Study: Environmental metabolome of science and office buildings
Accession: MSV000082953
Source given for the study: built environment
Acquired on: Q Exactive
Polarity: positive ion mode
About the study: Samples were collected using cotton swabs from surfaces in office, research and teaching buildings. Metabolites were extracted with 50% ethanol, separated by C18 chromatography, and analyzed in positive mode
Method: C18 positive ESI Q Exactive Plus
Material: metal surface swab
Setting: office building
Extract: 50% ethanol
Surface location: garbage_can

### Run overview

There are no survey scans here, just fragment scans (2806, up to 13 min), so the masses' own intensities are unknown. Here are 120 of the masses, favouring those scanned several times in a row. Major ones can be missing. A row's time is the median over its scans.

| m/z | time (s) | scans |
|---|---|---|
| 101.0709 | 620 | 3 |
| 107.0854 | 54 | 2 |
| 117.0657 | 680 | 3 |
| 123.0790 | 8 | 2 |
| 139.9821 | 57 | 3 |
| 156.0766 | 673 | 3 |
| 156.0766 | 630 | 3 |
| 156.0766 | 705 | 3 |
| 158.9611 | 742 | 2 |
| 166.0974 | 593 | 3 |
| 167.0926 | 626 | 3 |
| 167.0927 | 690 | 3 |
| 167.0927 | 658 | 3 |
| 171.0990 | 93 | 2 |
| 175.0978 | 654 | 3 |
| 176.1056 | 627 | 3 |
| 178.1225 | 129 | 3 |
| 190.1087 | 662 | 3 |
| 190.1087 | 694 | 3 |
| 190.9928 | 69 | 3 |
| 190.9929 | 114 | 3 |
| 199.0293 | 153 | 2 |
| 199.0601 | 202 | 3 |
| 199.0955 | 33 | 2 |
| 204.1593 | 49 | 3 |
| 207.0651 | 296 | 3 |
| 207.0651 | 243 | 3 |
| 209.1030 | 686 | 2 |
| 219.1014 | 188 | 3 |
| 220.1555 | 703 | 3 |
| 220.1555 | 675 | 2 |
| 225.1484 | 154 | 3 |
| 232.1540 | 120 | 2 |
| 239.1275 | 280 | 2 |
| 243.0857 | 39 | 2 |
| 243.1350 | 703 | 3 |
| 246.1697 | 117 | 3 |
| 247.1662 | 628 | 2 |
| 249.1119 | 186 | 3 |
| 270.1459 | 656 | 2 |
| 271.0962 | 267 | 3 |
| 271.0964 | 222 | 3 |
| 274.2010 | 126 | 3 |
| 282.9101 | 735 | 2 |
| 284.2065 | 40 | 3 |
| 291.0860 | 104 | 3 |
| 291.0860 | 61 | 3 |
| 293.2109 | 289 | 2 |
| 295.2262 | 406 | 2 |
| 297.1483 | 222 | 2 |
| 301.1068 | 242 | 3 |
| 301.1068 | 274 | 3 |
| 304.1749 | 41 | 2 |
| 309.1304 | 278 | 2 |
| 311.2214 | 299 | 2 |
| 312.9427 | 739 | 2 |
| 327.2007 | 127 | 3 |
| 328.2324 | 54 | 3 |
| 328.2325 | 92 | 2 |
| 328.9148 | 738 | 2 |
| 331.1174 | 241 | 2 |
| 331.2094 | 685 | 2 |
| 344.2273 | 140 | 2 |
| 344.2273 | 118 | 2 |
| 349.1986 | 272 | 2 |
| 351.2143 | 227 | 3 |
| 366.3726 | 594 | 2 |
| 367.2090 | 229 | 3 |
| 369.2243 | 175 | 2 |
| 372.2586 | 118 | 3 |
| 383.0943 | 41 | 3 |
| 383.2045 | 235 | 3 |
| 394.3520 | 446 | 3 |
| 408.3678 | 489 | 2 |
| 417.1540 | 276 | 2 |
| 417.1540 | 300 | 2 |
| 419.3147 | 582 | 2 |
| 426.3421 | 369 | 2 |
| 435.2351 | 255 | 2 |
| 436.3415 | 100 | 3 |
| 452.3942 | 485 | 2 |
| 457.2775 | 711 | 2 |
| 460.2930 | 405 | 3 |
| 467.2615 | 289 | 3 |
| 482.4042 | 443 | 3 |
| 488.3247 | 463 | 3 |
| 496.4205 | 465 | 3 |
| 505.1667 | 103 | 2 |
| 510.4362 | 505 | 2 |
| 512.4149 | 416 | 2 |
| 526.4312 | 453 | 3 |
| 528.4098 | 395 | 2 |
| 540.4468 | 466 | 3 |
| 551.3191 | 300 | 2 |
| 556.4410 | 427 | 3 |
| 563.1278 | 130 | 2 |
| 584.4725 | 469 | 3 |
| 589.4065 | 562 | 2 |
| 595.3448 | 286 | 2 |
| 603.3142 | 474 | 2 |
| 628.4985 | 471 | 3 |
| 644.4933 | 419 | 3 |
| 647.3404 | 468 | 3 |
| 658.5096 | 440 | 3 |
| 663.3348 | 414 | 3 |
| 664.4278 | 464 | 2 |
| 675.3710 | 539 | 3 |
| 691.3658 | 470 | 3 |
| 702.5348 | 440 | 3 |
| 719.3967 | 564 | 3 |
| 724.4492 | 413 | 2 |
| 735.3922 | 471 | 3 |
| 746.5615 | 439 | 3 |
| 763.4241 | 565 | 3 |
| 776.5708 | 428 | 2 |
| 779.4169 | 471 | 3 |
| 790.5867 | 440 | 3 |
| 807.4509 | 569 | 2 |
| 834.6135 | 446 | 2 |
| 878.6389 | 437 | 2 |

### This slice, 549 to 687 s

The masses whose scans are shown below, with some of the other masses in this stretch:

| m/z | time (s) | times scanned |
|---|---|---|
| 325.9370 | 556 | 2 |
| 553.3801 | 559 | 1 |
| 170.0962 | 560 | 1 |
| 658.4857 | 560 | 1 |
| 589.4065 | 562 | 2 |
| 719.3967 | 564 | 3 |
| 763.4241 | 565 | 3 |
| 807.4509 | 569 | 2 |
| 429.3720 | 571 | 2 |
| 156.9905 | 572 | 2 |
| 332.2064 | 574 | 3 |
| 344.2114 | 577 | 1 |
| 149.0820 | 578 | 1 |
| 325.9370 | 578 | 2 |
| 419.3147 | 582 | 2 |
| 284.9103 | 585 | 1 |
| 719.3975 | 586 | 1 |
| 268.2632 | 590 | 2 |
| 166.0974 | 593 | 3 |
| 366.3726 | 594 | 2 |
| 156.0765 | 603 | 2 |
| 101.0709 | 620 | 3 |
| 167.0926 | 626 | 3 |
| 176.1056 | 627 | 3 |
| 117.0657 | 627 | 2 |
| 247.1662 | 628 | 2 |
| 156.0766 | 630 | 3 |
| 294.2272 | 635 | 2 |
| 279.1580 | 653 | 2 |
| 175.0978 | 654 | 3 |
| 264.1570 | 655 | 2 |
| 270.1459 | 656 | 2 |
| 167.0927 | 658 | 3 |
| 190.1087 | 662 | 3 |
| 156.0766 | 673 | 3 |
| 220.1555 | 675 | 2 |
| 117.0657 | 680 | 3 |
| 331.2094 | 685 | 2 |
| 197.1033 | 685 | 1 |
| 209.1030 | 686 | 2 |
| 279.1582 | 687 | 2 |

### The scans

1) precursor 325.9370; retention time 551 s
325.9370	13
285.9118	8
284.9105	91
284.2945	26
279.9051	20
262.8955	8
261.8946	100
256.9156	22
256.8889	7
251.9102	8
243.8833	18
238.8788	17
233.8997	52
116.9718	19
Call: Likely inorganic or metal-containing ion. (p = 0.80)

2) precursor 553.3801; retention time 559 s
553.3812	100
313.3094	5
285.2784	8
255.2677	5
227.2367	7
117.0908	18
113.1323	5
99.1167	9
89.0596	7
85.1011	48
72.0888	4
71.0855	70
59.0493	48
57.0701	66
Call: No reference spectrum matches. Formula candidates: C35H54O3P+ 0.11. Low-mass fragments fit 117.0908 C6H13O2+, 113.1323 C8H17+, 99.1167 C7H15+, 89.0596 C4H9O2+, 85.1011 C6H13+, 71.0855 C5H11+, 59.0493 C3H7O+, 57.0701 C4H9+.

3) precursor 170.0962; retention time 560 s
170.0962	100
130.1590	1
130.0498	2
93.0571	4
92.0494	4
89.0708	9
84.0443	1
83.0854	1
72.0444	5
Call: Composition C12H12N+; not identified further. May be an in-source fragment.

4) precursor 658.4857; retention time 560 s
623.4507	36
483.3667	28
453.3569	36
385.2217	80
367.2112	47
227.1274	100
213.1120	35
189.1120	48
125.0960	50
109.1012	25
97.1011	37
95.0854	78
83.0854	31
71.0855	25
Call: Tentative composition C36H68NO9+.
Assigned peaks:
- 623.4507 C36H63O8+ (H2O + NH3 lost)
- 483.3667 C28H51O6+ (C8H17NO3 lost)
- 453.3569 C27H49O5+
- 385.2217 C20H33O7+
- 227.1274 C12H19O4+
- 213.1120 C11H17O4+
- 189.1120 C9H17O4+
- 125.0960 C8H13O+
- 109.1012 C8H13+
- 97.1011 C7H13+
- 95.0854 C7H11+
- 83.0854 C6H11+
- 71.0855 C5H11+

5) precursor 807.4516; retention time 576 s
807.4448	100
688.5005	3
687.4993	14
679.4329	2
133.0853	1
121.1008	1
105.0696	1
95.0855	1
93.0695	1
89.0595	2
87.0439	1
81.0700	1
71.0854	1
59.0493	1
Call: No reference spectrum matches. No confident formula. Low-mass fragments fit 121.1008 C9H13+, 95.0855 C7H11+, 89.0595 C4H9O2+, 87.0439 C4H7O2+, 81.0700 C6H9+, 59.0493 C3H7O+.

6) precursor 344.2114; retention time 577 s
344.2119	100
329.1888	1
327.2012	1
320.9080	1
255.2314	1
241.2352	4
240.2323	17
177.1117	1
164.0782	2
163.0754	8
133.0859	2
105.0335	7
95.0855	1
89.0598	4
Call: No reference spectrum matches. No confident formula. Low-mass fragments fit 133.0859 C6H13O3+, 89.0598 C4H9O2+.

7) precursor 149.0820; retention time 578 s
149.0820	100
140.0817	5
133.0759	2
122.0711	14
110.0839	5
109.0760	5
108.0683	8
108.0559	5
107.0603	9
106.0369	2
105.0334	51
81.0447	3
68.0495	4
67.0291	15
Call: Likely formula C7H8N4 ([M+H]+, ion C7H9N4+).

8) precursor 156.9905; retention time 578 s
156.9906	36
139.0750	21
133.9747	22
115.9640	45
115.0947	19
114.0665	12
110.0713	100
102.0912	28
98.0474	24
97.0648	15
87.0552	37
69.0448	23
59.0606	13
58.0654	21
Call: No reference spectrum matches. No confident formula.

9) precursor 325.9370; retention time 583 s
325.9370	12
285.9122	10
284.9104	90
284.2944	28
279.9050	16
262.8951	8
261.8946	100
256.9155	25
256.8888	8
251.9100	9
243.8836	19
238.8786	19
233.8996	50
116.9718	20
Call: Likely inorganic or metal-containing ion. (p = 0.80)

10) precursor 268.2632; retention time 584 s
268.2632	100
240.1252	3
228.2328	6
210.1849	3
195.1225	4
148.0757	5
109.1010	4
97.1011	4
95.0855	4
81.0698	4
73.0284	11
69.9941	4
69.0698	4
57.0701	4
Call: Tentative composition C17H34NO+. (p = 0.87).
Assigned peaks:
- 268.2632 precursor
- 228.2328 C14H30NO+ (C3H4 lost)
- 210.1849 C13H24NO+ (C4H10 lost)
- 109.1010 C8H13+ (C9H21NO lost)
- 97.1011 C7H13+ (C10H21NO lost)
- 95.0855 C7H11+ (C10H23NO lost)
- 81.0698 C6H9+ (C11H25NO lost)
- 69.0698 C5H9+ (C12H25NO lost)
- 57.0701 C4H9+

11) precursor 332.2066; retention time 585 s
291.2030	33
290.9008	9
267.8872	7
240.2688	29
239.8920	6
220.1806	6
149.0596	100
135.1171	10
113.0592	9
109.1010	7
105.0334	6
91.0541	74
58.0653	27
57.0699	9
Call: Tentative composition C16H30NO6+. The call may need more than this one scan. (p = 0.67).
Assigned peaks:
- 149.0596 C9H9O2+
- 135.1171 C10H15+ (C6H15NO6 lost)
- 113.0592 C6H9O2+
- 109.1010 C8H13+
- 105.0334 C7H5O+
- 91.0541 C7H7+
- 58.0653 C3H8N+
- 57.0699 C4H9+

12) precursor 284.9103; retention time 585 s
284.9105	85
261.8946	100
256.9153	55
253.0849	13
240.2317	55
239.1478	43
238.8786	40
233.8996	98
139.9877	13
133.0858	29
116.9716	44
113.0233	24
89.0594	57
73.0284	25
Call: Likely inorganic or metal-containing ion. (p = 0.80)

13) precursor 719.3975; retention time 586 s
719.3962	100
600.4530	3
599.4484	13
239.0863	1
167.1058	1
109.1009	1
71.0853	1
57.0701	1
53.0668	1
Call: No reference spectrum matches. No confident formula. Low-mass fragments fit 109.1009 C8H13+, 57.0701 C4H9+.

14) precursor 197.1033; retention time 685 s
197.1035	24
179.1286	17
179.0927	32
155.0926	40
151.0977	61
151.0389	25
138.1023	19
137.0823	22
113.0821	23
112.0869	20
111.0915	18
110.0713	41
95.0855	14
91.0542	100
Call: Composition C8H13N4O2+; not identified further. This scan alone may not settle the call. (p = 0.95).
Assigned peaks:
- 197.1035 precursor
- 179.0927 C8H11N4O+ (H2O lost)
- 155.0926 C6H11N4O+ (C2H2O lost)
- 151.0977 C7H11N4+ (CH2O2 lost)
- 138.1023 C7H12N3+ (CHNO2 lost)
- 137.0823 C6H9N4+ (C2H4O2 lost)
- 113.0821 C4H9N4+ (C4H4O2 lost)
- 112.0869 C5H10N3+ (C3H3NO2 lost)
- 111.0915 C6H11N2+ (C2H2N2O2 lost)
- 110.0713 C5H8N3+ (C3H5NO2 lost)

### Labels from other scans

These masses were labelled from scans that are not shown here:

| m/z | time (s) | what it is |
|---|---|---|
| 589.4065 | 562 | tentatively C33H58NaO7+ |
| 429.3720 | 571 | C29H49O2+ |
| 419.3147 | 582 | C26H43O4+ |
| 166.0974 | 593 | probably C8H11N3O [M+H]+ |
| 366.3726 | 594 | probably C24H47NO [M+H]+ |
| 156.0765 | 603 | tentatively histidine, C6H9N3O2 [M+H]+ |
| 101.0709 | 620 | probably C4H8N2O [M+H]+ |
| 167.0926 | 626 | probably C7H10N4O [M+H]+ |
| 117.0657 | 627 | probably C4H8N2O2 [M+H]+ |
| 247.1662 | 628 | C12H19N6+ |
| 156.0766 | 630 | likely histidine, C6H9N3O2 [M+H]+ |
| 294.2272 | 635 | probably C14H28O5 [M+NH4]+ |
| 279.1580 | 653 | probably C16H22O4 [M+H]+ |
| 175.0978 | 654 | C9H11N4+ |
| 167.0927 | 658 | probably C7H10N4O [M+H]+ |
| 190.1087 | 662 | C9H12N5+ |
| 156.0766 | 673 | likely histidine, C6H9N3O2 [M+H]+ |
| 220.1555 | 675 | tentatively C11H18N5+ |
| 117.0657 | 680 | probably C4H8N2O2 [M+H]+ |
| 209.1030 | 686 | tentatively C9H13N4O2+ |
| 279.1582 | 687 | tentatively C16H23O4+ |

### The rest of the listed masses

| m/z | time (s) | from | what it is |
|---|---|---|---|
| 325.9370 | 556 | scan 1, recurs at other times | probably an inorganic or metal-containing ion (perhaps background, or a peak's tail) |
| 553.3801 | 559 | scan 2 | no label |
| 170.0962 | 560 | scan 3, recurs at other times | probably C12H12N+ (perhaps background, or a peak's tail) |
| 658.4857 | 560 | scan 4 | tentatively C36H68NO9+ |
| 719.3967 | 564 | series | probably a PEG-type polymer or detergent, one of a series 44.026 Da apart in neutral mass |
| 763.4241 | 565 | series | probably a PEG-type polymer or detergent, one of a series 44.026 Da apart in neutral mass |
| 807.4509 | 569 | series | probably a PEG-type polymer or detergent, one of a series 44.026 Da apart in neutral mass |
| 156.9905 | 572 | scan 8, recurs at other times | no label (perhaps background, or a peak's tail) |
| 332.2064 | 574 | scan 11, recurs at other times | tentatively C16H30NO6+ (perhaps background, or a peak's tail) |
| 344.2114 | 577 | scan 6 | no label |
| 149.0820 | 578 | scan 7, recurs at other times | probably C7H8N4 [M+H]+ (perhaps background, or a peak's tail) |
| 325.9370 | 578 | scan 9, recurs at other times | probably an inorganic or metal-containing ion (perhaps background, or a peak's tail) |
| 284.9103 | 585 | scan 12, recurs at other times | probably an inorganic or metal-containing ion (perhaps background, or a peak's tail) |
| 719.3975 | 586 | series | probably a PEG-type polymer or detergent, one of a series 44.026 Da apart in neutral mass |
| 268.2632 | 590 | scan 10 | tentatively C17H34NO+ |
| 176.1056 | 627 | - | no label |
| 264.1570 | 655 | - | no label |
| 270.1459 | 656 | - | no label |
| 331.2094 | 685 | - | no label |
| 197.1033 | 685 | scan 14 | probably C8H13N4O2+ |